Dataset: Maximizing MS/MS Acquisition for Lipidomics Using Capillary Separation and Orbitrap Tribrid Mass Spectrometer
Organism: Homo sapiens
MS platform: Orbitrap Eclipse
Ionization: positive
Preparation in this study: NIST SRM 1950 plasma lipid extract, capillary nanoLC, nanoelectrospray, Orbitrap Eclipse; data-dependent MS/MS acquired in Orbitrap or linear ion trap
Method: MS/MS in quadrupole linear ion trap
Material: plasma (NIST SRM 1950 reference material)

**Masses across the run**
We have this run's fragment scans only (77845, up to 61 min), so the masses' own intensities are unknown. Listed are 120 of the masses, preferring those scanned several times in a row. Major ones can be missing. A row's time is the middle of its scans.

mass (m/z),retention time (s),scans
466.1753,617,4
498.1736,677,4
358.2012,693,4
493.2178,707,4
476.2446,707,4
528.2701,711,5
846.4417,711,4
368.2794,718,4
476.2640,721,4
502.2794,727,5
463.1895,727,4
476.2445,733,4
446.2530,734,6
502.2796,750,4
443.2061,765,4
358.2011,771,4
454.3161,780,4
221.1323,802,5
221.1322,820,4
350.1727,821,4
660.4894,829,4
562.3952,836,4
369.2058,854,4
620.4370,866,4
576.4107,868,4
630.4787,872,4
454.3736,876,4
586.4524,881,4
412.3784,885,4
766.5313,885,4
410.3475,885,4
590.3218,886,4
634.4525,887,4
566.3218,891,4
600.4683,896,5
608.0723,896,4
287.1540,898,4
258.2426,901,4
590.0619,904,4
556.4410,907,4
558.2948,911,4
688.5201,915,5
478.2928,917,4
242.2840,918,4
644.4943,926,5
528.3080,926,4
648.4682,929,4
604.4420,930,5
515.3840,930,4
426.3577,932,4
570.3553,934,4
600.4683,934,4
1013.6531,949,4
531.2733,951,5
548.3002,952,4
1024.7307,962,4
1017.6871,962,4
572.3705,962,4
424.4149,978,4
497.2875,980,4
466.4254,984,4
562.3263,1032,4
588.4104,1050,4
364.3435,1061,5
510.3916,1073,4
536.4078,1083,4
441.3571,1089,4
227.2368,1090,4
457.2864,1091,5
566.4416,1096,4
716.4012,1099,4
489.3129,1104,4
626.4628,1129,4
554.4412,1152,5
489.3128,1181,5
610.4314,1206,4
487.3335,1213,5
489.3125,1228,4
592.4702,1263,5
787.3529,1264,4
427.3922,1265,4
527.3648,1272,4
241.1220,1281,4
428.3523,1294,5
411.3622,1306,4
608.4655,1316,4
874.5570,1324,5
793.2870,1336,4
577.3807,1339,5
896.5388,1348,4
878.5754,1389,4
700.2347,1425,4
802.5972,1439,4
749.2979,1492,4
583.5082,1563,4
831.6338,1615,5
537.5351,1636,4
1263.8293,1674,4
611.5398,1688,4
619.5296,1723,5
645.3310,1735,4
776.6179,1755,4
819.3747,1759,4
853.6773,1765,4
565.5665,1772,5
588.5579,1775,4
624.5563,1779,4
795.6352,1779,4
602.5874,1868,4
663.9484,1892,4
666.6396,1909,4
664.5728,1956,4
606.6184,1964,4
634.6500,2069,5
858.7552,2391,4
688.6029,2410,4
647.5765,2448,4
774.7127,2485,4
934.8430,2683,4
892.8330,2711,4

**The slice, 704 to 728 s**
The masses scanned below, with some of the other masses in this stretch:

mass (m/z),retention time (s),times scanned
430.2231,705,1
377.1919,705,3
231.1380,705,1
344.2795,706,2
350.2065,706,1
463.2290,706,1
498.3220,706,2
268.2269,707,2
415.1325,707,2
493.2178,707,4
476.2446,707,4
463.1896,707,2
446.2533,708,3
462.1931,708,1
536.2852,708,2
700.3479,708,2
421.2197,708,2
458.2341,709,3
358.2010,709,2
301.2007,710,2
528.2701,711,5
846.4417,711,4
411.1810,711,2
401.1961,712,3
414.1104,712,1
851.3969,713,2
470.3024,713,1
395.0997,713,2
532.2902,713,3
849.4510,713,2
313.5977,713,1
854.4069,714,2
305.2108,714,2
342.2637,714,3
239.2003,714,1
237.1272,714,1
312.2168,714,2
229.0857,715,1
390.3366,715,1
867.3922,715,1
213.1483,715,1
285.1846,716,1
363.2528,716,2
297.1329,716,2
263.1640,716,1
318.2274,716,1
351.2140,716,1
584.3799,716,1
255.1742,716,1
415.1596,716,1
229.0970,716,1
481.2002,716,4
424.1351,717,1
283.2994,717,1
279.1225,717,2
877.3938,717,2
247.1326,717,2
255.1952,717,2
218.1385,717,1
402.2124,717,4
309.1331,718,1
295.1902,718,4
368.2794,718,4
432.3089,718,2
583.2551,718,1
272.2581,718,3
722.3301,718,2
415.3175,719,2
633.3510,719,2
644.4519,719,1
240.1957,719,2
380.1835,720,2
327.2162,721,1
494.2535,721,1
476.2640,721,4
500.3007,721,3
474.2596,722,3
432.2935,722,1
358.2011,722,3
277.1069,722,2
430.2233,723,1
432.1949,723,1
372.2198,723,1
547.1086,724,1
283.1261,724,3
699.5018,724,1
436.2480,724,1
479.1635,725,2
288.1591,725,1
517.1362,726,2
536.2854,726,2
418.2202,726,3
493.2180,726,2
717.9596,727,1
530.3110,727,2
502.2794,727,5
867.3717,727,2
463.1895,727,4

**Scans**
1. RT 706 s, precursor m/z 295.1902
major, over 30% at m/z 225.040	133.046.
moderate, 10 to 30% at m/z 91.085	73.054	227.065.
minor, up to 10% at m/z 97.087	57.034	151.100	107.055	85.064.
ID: Tentative composition C17H27O4+. This scan alone may not settle the call. Much of the strong signal is not assigned to this ion.

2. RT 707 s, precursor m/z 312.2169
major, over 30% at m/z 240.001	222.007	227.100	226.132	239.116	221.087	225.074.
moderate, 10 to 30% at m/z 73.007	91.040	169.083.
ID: Tentative composition C17H30NO4+. Much of the strong signal is not assigned to this ion.

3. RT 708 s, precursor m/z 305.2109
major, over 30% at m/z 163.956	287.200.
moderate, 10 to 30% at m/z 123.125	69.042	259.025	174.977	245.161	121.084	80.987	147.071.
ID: Tentative composition C19H29O3+. Much of the strong signal is not assigned to this ion.

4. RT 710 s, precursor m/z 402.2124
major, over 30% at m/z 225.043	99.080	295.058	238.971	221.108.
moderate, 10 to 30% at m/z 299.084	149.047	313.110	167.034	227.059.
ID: Reads as siloxane background ion. This scan alone may not settle the call.

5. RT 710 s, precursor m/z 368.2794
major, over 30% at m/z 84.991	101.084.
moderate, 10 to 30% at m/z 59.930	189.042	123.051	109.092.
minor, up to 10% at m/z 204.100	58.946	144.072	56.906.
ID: Tentative composition C21H38NO4+.
Annotated peaks: 84.991: C3HO3+

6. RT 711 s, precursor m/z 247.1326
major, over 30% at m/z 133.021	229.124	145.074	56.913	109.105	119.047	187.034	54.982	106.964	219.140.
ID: Unknown.

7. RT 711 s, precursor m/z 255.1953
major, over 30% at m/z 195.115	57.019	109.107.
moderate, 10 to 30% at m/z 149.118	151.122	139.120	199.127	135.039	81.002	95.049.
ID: No confident match or formula.

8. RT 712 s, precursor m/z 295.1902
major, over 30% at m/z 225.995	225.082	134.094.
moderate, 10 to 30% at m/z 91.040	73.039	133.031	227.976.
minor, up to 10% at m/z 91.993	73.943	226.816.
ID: Tentative composition C17H27O4+. This scan alone may not settle the call. Much of the strong signal is not assigned to this ion.

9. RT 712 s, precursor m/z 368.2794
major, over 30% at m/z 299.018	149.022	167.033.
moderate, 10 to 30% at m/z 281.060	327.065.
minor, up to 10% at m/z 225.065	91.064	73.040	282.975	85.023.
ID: Tentative composition C21H38NO4+. This scan alone may not settle the call.
Annotated peaks: 149.022: C8H5O3+; 167.033: C8H7O4+

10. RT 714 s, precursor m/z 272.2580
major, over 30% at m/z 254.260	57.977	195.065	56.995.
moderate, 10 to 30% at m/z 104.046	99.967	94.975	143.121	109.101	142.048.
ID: Tentative composition C16H34NO2+. Much of the strong signal is not assigned to this ion.

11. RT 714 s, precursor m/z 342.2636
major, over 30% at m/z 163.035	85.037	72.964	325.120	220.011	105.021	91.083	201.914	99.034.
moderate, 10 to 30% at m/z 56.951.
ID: The ion is C19H36NO4+. This scan alone may not settle the call. Much of the strong signal is not assigned to this ion.

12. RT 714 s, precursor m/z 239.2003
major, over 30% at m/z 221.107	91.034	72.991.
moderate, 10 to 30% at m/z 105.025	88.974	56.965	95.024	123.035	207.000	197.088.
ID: No confident match or formula.

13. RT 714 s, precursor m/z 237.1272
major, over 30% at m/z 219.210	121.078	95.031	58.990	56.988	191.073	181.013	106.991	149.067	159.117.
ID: No annotation.

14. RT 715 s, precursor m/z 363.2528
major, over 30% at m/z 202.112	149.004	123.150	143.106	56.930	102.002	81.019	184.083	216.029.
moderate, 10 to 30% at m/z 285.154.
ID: Tentative composition C22H35O4+. Much of the strong signal is not assigned to this ion.

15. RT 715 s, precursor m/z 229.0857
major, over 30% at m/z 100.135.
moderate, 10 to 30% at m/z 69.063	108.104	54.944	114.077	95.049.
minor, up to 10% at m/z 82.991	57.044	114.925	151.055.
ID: No annotation.

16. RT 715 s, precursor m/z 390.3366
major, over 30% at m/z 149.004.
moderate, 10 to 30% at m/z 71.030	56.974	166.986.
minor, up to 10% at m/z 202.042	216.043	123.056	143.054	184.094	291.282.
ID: Tentative composition C25H44NO2+. This scan alone may not settle the call. Much of the strong signal is not assigned to this ion.

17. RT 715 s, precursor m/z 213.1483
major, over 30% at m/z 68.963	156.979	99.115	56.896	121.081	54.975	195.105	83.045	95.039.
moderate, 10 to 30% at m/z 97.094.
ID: No confident match or formula.

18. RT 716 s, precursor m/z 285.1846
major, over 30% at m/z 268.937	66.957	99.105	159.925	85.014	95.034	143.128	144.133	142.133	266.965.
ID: Unknown.

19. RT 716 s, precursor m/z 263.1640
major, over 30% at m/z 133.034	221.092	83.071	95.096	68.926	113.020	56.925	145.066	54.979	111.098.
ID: Unknown.

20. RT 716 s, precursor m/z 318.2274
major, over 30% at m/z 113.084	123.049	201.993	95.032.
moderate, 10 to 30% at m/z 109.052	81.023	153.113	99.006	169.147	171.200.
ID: Unknown.

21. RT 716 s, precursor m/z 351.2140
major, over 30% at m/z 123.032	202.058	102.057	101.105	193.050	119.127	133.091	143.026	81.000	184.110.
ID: Unassigned.

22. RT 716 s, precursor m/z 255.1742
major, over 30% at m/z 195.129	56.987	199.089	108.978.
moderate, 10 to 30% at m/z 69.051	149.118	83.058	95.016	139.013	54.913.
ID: Unknown.

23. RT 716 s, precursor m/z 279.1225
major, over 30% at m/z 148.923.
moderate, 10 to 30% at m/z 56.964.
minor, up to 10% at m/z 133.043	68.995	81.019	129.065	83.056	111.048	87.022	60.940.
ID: The ion is C15H19O5+. This scan alone may not settle the call. Much of the strong signal is not assigned to this ion.

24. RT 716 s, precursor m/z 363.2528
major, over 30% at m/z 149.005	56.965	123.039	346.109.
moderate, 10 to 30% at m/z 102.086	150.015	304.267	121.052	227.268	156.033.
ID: Tentative composition C22H35O4+. Much of the strong signal is not assigned to this ion.

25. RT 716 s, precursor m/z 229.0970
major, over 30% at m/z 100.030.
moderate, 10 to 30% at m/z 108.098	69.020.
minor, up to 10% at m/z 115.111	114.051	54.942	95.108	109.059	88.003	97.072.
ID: Tentative composition C13H13N2O2+.

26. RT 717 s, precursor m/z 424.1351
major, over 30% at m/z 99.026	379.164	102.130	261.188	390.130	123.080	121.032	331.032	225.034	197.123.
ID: Not annotated.

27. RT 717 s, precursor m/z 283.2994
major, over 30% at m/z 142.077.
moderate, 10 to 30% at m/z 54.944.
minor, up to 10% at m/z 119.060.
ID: Tentative formulas, best first: C19H39O+, score 0.61. The first would be C19H38O as [M+H]+.

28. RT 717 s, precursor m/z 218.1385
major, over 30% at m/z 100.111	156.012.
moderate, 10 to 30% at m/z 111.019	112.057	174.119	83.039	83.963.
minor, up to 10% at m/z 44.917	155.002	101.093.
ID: The ion is C10H20NO4+.

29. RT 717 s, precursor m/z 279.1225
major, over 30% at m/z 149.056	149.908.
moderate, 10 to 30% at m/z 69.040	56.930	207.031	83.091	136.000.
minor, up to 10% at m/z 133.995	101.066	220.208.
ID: Tentative composition C15H19O5+. Much of the strong signal is not assigned to this ion.

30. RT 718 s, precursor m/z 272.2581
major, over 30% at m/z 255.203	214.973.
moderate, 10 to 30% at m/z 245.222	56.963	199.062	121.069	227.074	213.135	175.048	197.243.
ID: Tentative composition C16H34NO2+. Much of the strong signal is not assigned to this ion.

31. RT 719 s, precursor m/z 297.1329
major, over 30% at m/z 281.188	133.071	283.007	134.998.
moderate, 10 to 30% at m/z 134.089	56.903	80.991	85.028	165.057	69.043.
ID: Unknown.

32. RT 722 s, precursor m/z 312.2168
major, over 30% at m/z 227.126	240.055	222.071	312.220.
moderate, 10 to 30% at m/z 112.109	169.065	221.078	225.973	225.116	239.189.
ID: Tentative composition C17H30NO4+. This ion alone may not settle the call. Much of the strong signal is not assigned to this ion.

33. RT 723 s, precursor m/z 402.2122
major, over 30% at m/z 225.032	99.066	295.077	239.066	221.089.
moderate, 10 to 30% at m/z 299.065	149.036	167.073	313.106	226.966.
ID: Reads as siloxane background ion. This scan alone may not settle the call.

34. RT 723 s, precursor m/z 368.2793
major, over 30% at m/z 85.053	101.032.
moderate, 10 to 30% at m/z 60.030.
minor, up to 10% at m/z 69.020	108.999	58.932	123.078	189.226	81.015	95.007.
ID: Tentative composition C21H38NO4+.

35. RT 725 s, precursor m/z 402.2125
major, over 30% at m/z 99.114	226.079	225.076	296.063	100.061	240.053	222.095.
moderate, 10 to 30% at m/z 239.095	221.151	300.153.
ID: Reads as siloxane background ion. This scan alone may not settle the call.

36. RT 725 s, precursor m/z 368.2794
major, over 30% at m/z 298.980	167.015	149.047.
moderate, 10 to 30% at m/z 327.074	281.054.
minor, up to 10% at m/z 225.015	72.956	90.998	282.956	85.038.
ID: Tentative composition C21H38NO4+. Much of the strong signal is not assigned to this ion.

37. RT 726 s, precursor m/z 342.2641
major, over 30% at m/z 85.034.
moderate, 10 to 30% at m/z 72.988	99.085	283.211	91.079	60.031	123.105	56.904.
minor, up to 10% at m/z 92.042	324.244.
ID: The ion is C19H36NO4+. This scan alone may not settle the call. Much of the strong signal is not assigned to this ion.

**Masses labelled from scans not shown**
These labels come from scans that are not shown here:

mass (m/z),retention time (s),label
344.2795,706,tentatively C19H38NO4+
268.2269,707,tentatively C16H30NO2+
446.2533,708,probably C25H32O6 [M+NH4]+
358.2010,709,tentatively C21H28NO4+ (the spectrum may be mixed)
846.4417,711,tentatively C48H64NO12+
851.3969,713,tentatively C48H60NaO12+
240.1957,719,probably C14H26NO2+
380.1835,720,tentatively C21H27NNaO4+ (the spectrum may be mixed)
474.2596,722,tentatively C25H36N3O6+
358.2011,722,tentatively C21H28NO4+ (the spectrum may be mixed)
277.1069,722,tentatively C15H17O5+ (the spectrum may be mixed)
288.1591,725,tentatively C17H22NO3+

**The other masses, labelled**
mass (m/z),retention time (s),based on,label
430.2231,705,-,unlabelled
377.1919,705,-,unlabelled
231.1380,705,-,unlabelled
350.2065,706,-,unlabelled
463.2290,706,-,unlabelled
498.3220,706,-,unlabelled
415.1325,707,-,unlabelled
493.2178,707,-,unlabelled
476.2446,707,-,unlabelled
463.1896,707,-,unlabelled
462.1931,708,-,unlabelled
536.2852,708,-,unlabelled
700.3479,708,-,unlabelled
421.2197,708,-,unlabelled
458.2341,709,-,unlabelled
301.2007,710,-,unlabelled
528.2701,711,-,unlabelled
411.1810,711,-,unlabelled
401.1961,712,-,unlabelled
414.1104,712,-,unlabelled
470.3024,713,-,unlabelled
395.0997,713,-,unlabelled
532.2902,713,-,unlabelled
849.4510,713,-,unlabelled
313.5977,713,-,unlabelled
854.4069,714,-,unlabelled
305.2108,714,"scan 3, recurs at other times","tentatively C19H29O3+ (the spectrum may be mixed) (perhaps background, or a peak's tail)"
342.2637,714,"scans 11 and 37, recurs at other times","probably C19H36NO4+ (the spectrum may be mixed) (perhaps background, or a peak's tail)"
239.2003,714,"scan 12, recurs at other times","unlabelled (perhaps background, or a peak's tail)"
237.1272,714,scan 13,unlabelled
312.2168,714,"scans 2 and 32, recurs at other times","tentatively C17H30NO4+ (the spectrum may be mixed) (perhaps background, or a peak's tail)"
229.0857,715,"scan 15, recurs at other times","unlabelled (perhaps background, or a peak's tail)"
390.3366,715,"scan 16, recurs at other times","tentatively C25H44NO2+ (the spectrum may be mixed) (perhaps background, or a peak's tail)"
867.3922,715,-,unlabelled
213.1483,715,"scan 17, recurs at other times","unlabelled (perhaps background, or a peak's tail)"
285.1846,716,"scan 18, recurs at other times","unlabelled (perhaps background, or a peak's tail)"
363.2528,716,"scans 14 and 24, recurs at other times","tentatively C22H35O4+ (the spectrum may be mixed) (perhaps background, or a peak's tail)"
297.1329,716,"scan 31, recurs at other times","unlabelled (perhaps background, or a peak's tail)"
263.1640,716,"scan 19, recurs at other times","unlabelled (perhaps background, or a peak's tail)"
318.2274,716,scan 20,unlabelled
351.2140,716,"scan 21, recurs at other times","unlabelled (perhaps background, or a peak's tail)"
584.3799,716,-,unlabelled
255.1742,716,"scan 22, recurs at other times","unlabelled (perhaps background, or a peak's tail)"
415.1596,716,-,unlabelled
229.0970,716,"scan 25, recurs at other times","tentatively C13H13N2O2+ (perhaps background, or a peak's tail)"
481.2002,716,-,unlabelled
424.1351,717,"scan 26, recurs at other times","unlabelled (perhaps background, or a peak's tail)"
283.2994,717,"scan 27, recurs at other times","unlabelled (perhaps background, or a peak's tail)"
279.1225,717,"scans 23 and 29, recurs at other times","probably C15H19O5+ (the spectrum may be mixed) (perhaps background, or a peak's tail)"
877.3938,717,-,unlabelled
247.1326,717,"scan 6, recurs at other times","unlabelled (perhaps background, or a peak's tail)"
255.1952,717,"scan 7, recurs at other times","unlabelled (perhaps background, or a peak's tail)"
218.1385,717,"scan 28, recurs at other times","probably C10H20NO4+ (perhaps background, or a peak's tail)"
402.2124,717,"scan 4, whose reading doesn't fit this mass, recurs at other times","unlabelled (perhaps background, or a peak's tail)"
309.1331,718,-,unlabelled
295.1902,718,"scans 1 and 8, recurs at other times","tentatively C17H27O4+ (the spectrum may be mixed) (perhaps background, or a peak's tail)"
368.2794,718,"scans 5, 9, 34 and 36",tentatively C21H38NO4+
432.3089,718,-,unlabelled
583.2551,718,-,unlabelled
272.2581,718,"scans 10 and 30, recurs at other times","tentatively C16H34NO2+ (the spectrum may be mixed) (perhaps background, or a peak's tail)"
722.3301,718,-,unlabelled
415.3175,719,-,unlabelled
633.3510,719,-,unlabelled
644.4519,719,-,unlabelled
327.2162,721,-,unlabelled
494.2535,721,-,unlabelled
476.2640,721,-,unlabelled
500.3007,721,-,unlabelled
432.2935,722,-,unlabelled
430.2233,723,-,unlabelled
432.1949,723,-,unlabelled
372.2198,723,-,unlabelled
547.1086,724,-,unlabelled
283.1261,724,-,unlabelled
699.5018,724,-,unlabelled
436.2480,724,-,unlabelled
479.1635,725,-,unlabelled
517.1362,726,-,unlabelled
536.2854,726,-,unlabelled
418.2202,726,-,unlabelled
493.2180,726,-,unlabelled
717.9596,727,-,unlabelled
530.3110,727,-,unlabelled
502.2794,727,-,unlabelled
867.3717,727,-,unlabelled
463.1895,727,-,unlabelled